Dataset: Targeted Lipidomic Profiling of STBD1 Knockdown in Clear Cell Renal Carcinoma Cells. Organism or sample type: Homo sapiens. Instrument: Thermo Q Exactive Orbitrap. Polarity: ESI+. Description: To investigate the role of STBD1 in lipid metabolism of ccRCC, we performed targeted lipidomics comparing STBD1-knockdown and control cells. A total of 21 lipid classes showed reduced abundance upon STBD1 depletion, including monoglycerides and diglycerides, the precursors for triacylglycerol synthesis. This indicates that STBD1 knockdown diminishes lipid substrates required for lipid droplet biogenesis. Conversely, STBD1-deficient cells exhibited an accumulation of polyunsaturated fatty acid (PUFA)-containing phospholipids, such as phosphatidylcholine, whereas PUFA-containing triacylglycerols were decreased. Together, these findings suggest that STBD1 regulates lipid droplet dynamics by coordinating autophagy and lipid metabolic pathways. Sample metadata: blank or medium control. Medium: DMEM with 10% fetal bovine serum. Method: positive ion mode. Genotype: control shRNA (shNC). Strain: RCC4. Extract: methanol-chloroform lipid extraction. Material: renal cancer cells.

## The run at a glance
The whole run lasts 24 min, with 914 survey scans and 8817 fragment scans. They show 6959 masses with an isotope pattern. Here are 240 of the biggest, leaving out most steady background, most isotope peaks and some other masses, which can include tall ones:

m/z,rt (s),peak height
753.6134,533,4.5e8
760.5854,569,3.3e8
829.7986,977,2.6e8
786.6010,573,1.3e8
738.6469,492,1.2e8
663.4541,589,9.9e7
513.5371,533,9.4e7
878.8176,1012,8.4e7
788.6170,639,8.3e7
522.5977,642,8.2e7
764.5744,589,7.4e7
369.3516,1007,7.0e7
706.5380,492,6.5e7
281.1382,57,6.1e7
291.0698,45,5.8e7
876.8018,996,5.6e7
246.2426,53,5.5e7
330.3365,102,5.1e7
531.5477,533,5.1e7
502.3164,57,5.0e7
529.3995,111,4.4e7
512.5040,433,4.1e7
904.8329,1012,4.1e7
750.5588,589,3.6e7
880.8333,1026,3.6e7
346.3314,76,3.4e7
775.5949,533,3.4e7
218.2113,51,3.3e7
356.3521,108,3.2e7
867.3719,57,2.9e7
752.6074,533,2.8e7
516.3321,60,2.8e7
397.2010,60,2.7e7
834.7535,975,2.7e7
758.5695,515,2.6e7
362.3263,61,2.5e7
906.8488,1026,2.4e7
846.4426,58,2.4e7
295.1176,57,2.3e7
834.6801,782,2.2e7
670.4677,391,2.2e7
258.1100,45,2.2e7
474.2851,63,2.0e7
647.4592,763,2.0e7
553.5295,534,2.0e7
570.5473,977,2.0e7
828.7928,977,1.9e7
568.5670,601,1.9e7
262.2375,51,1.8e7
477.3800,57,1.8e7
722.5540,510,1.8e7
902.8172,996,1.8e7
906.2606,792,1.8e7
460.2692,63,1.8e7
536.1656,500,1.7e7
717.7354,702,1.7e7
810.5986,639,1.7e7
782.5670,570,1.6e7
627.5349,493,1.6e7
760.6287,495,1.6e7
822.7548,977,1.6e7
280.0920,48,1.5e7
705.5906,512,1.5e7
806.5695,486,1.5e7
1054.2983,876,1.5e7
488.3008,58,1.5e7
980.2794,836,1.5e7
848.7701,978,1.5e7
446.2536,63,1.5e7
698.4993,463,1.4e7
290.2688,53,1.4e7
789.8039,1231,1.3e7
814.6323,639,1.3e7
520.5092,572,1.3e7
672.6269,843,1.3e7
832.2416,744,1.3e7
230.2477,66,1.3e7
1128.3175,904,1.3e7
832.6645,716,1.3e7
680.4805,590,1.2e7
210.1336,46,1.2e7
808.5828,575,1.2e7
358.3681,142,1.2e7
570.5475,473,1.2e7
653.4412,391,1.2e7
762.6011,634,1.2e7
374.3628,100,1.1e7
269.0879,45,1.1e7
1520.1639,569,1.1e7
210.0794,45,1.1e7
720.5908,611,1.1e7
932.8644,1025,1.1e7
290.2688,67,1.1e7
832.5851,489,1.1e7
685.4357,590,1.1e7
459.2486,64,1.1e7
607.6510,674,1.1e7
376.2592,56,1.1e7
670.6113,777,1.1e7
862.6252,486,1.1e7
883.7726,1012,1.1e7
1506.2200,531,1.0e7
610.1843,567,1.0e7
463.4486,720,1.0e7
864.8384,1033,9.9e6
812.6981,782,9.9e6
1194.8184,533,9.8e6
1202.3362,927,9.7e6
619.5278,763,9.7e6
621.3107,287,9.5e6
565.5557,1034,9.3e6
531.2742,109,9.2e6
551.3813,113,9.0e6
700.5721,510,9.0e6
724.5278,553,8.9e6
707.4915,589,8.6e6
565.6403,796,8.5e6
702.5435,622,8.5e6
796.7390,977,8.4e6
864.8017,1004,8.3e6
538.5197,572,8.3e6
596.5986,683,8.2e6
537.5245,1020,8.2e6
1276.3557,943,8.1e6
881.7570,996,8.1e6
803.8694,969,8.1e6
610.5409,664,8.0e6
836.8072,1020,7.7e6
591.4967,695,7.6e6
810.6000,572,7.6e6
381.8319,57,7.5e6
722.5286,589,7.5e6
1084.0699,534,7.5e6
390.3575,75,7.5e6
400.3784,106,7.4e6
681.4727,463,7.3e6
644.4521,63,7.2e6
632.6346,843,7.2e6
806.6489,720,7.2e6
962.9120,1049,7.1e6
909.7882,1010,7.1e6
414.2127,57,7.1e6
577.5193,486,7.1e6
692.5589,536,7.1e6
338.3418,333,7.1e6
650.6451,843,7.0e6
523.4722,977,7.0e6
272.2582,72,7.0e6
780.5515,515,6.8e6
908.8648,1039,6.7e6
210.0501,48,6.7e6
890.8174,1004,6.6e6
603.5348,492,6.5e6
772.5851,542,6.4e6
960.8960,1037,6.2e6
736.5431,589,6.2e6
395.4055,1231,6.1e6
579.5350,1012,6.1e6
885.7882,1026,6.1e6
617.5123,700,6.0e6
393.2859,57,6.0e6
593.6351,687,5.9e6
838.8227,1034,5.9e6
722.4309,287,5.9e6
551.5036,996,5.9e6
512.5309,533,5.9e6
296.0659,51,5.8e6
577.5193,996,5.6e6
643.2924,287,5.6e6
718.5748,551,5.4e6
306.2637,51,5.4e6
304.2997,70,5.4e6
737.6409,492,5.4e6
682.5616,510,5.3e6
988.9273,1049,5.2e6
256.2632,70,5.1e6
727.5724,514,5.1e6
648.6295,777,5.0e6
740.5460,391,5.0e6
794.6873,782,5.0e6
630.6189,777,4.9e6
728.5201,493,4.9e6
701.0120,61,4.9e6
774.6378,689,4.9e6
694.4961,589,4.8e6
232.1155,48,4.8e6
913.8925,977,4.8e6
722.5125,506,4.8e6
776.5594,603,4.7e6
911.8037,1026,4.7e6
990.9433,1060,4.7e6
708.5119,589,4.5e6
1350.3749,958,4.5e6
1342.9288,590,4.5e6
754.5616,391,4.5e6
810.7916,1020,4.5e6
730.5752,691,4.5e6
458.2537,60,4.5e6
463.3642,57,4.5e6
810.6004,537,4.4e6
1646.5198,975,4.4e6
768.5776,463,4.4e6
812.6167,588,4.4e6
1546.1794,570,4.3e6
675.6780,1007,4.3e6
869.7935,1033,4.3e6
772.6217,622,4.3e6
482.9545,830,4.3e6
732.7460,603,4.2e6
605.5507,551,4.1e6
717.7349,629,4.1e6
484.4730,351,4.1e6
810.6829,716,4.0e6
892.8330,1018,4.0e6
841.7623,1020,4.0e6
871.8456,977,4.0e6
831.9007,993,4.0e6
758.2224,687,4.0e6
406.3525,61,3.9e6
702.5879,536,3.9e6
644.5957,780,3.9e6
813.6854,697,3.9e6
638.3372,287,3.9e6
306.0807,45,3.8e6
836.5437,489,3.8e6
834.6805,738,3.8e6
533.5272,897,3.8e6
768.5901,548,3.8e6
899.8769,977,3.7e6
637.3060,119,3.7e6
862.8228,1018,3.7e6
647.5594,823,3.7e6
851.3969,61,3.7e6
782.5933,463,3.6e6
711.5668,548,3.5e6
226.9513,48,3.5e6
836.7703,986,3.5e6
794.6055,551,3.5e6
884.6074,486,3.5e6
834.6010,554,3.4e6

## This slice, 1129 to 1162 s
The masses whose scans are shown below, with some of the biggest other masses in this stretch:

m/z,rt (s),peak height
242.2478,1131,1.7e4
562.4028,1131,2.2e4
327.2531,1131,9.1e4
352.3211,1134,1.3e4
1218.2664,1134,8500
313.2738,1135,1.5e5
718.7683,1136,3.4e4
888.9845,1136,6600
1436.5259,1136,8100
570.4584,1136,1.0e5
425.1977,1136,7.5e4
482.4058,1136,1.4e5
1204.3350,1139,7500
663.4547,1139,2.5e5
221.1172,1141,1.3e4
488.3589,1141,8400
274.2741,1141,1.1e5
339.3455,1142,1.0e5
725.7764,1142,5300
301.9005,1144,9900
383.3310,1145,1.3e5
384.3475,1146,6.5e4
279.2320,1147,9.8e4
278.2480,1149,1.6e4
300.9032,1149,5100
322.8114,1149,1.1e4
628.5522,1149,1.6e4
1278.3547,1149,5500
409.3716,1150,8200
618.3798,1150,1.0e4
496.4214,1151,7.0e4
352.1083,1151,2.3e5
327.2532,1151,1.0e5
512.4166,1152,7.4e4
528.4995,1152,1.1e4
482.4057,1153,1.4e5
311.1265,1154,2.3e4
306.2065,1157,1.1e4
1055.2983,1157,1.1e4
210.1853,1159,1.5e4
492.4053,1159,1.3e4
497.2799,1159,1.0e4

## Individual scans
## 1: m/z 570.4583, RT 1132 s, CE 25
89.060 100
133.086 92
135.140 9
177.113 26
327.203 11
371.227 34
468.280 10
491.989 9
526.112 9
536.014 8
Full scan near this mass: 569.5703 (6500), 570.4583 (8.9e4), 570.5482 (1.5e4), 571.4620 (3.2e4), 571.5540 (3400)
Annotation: C29H64NO9+; most likely C29H60O9 as [M+NH4]+. No structure assigned. Estimated probability 0.94.
Peaks:
327.203: C14H31O8+
177.113: C8H17O4+
133.086: C6H13O3+
89.060: C4H9O2+
Candidates for C29H60O9 [M+NH4]+, with the chance of each:
CCCCCCCCCCCC(C)OCCOCCOCCOCCOCCOCCOCCOCCO (26%)
CCCCCCCCCCCCCOCCOCCOCCOCCOCCOCCOCCOCCO (14%)
CCCCCCCCCCC(CC)OCCOCCOCCOCCOCCOCCOCCOCCO (in silico) (4%)
CCCCCCC(CCCCCC)OCCOCCOCCOCCOCCOCCOCCOCCO (in silico) (3%)
not listed (53%)

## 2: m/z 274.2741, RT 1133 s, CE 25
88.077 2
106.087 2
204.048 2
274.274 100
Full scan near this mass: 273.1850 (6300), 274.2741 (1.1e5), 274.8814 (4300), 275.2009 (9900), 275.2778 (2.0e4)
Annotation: Ion formula C16H36NO2+; adduct and structure open. Estimated probability 0.92.
Peaks:
274.274: precursor
106.087: C4H12NO2+
88.077: C4H10NO+

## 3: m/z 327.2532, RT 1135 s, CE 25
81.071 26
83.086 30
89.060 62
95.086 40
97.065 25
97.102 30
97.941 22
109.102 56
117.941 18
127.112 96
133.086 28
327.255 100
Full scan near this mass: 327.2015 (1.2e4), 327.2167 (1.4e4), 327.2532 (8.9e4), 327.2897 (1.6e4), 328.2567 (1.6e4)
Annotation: Ion formula C19H35O4+; adduct and structure open. Estimated probability 1.00.
Peaks:
327.255: precursor
127.112: C8H15O+
109.102: C8H13+
97.102: C7H13+
97.065: C6H9O+
95.086: C7H11+
83.086: C6H11+
81.071: C6H9+

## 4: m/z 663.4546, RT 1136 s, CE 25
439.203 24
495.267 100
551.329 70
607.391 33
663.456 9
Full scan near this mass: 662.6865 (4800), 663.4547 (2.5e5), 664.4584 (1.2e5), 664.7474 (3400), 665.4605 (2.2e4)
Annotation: Neutral formula C42H63O4P ([M+H]+); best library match Tris(2,4-di-tert-butylphenyl)phosphate, SMILES CC(C)(C)c1ccc(OP(=O)(Oc2ccc(C(C)(C)C)cc2C(C)(C)C)Oc2ccc(C(C)(C)C)cc2C(C)(C)C)c(C(C)(C)C)c1.
Peaks:
663.456: precursor
551.329: C34H48O4P+

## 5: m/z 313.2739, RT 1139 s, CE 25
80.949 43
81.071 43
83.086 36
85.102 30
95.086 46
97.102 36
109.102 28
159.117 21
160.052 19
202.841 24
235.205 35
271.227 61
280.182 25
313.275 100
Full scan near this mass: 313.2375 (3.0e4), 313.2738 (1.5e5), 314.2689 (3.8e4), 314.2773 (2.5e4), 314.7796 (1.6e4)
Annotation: Ion formula C19H37O3+; adduct and structure open. Estimated probability 1.00.
Peaks:
313.275: precursor
159.117: C12H15+
109.102: C8H13+
97.102: C7H13+
95.086: C7H11+
85.102: C6H13+
83.086: C6H11+
81.071: C6H9+

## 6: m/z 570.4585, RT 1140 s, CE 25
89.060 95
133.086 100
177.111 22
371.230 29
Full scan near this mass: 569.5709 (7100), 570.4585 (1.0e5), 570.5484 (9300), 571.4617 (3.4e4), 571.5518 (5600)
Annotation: C29H64NO9+; most likely C29H60O9 as [M+NH4]+. No structure assigned. Estimated probability 0.96. Likely class: Organooxygen compounds.
Peaks:
371.230: C16H35O9+
133.086: C6H13O3+
89.060: C4H9O2+
Candidates for C29H60O9 [M+NH4]+, with the chance of each:
CCCCCCCCCCCC(C)OCCOCCOCCOCCOCCOCCOCCOCCO (26%)
CCCCCCCCCCCCCOCCOCCOCCOCCOCCOCCOCCOCCO (14%)
CCCCCCCCCCC(CC)OCCOCCOCCOCCOCCOCCOCCOCCO (in silico) (4%)
CCCCCCC(CCCCCC)OCCOCCOCCOCCOCCOCCOCCOCCO (in silico) (3%)
not listed (53%)

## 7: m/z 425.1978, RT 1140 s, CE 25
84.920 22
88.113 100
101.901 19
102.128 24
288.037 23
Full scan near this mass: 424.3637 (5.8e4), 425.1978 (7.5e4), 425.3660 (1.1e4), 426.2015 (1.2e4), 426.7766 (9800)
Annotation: Low-mass fragments fit 102.128 C6H16N+, 88.113 C5H14N+. Tentative formulas, best first: C26H25N4O2+, score 0.13. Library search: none.

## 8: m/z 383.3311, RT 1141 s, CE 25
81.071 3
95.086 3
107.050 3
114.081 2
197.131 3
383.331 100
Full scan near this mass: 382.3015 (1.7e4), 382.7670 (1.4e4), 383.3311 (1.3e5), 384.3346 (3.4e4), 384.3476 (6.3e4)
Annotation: Ion formula C27H43O+; adduct and structure open. Estimated probability 0.92.
Peaks:
383.331: precursor
107.050: C7H7O+
95.086: C7H11+
81.071: C6H9+
Candidates for C27H42O [M+H]+, with the chance of each:
3,5-cholestadien-7-one, CC(C)CCCC(C)C1CCC2C3C(=O)C=C4C=CCCC4(C)C3CCC12C (42%)
CC(C)CCCC(C)C1CCC2C3C(C=O)=C4C=CCCC4(C)C3CCC12C (6%)
CC(C)CCCC(C)C1CCC2C3C=CC4=CCCC(=O)C4(C)C3CCC12C (6%)
not listed (46%)

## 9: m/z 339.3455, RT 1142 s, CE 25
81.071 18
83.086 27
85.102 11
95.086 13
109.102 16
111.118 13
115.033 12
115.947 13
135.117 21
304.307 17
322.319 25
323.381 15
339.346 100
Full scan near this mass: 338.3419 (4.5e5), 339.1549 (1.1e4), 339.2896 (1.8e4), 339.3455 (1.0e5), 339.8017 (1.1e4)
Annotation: Ion formula C22H44NO+; adduct and structure open. The selected precursor is its M+1 isotope peak. Estimated probability 0.98.

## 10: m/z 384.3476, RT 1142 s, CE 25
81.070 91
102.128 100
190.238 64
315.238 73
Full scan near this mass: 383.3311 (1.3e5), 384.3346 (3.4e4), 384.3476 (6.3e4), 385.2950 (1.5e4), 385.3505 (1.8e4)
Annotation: Ion formula C23H46NO3+; adduct and structure open. Estimated probability 0.97.
Peaks:
102.128: C6H16N+
81.070: C6H9+

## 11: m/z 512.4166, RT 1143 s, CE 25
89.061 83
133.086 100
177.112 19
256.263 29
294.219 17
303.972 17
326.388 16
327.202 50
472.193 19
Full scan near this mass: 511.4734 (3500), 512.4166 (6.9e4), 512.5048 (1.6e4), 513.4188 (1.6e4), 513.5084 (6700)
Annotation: C26H58NO8+; most likely C26H54O8 as [M+NH4]+. No structure assigned. Estimated probability 0.93.
Peaks:
327.202: C14H31O8+
177.112: C8H17O4+
133.086: C6H13O3+
89.061: C4H9O2+

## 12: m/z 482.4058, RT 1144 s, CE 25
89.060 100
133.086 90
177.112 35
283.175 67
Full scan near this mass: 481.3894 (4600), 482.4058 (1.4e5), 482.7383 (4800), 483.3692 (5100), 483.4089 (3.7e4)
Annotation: C25H56NO7+; most likely C25H52O7 as [M+NH4]+. No structure assigned. Estimated probability 0.93.
Candidates for C25H52O7 [M+NH4]+, with the chance of each:
CCCCCCCCCCCCCOCCOCCOCCOCCOCCOCCO (28%)
CCCCCCCCCCCC(C)OCCOCCOCCOCCOCCOCCO (in silico) (6%)
not listed (66%)

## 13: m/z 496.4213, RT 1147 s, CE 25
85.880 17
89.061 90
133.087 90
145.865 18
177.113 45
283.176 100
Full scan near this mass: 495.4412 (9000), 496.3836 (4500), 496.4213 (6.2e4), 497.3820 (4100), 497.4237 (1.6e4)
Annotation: C26H58NO7+; most likely C26H54O7 as [M+NH4]+. No structure assigned. Estimated probability 0.90.
Peaks:
283.176: C12H27O7+

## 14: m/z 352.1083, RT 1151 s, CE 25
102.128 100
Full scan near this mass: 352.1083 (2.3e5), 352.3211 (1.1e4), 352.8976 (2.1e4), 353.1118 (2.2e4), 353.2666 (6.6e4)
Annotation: Low-mass fragments fit 102.128 C6H16N+. Tentative formulas, best first: C9H22NO13+, score 0.37. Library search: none.

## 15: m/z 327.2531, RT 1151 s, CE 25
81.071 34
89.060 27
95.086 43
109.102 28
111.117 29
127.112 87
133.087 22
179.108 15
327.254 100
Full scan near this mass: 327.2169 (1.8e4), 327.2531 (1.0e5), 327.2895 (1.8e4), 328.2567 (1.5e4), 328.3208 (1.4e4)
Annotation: Ion formula C19H35O4+; adduct and structure open. Estimated probability 1.00.
Peaks:
327.254: precursor
179.108: C11H15O2+
127.112: C8H15O+
111.117: C8H15+
109.102: C8H13+
95.086: C7H11+
81.071: C6H9+

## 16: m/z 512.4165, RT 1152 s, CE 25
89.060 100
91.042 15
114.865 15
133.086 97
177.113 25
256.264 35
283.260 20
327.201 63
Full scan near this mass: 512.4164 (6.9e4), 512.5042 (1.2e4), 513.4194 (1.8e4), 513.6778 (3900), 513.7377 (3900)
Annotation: Ion formula C26H58NO8+; adduct and structure open. Estimated probability 0.99.
Peaks:
256.264: C16H34NO+
177.113: C8H17O4+
133.086: C6H13O3+
89.060: C4H9O2+

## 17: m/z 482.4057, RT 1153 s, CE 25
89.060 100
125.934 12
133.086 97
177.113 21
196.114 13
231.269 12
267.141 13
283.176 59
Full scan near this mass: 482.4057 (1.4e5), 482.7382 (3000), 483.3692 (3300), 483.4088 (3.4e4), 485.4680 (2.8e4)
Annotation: C25H56NO7+; most likely C25H52O7 as [M+NH4]+. No structure assigned. Estimated probability 0.92.
Peaks:
283.176: C12H27O7+
Candidates for C25H52O7 [M+NH4]+, with the chance of each:
CCCCCCCCCCCCCOCCOCCOCCOCCOCCOCCO (28%)
CCCCCCCCCCCC(C)OCCOCCOCCOCCOCCOCCO (in silico) (6%)
not listed (66%)

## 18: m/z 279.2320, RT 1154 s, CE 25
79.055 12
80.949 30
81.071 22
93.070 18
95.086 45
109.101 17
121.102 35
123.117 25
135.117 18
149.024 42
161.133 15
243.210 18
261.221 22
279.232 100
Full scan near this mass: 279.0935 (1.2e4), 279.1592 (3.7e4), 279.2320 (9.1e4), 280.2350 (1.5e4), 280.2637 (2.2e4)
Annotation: Ion formula C18H31O2+; adduct and structure open. Estimated probability 1.00.
Peaks:
279.232: precursor
161.133: C12H17+
135.117: C10H15+
123.117: C9H15+
121.102: C9H13+
109.101: C8H13+
95.086: C7H11+
93.070: C7H9+
81.071: C6H9+
79.055: C6H7+

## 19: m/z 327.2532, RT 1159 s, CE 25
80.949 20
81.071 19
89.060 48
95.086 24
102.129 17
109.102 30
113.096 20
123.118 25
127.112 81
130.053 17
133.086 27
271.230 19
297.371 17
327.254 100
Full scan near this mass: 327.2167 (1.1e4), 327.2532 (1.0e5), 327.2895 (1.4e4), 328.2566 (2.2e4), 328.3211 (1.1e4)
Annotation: Ion formula C19H35O4+; adduct and structure open. Estimated probability 1.00.
Peaks:
327.254: precursor
127.112: C8H15O+
123.118: C9H15+
113.096: C7H13O+
109.102: C8H13+
95.086: C7H11+
81.071: C6H9+

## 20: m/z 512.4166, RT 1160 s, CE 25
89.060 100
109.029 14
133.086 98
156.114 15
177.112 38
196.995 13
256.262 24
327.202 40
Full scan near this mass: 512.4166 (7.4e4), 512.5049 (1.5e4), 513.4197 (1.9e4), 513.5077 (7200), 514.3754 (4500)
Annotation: C26H58NO8+; most likely C26H54O8 as [M+NH4]+. No structure assigned. Estimated probability 0.94.
Peaks:
177.112: C8H17O4+
133.086: C6H13O3+
109.029: C6H5O2+
89.060: C4H9O2+

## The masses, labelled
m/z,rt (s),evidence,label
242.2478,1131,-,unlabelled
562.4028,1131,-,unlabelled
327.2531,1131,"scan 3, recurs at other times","C19H35O4+ (perhaps background, or a peak's tail)"
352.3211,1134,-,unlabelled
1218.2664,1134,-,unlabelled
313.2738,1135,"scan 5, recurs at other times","C19H37O3+ (perhaps background, or a peak's tail)"
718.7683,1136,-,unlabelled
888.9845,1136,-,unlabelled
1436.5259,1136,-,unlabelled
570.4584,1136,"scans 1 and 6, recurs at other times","probably C29H60O9 [M+NH4]+ (perhaps background, or a peak's tail)"
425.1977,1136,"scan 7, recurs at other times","unlabelled (perhaps background, or a peak's tail)"
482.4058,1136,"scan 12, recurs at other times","probably C25H52O7 [M+NH4]+ (perhaps background, or a peak's tail)"
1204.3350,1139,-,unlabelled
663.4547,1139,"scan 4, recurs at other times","putatively Tris(2,4-di-tert-butylphenyl)phosphate, C42H63O4P [M+H]+, usually a lab contaminant (perhaps background, or a peak's tail)"
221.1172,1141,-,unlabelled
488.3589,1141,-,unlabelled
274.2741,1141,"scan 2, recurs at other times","C16H36NO2+ (perhaps background, or a peak's tail)"
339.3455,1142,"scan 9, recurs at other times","perhaps an isotope peak of C22H44NO+ (perhaps background, or a peak's tail)"
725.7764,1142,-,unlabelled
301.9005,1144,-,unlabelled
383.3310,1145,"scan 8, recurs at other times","C27H43O+ (perhaps background, or a peak's tail)"
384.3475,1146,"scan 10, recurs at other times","C23H46NO3+ (perhaps background, or a peak's tail)"
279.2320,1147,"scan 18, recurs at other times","C18H31O2+ (perhaps background, or a peak's tail)"
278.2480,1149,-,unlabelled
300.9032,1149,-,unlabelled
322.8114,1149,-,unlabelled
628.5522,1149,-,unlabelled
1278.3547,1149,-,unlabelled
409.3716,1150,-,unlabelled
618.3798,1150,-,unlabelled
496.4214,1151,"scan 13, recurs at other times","probably C26H54O7 [M+NH4]+ (perhaps background, or a peak's tail)"
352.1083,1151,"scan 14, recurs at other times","unlabelled (perhaps background, or a peak's tail)"
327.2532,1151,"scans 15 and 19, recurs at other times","C19H35O4+ (perhaps background, or a peak's tail)"
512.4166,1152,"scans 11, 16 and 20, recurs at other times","probably C26H54O8 [M+NH4]+ (perhaps background, or a peak's tail)"
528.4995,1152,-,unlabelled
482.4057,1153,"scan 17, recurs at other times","probably C25H52O7 [M+NH4]+ (perhaps background, or a peak's tail)"
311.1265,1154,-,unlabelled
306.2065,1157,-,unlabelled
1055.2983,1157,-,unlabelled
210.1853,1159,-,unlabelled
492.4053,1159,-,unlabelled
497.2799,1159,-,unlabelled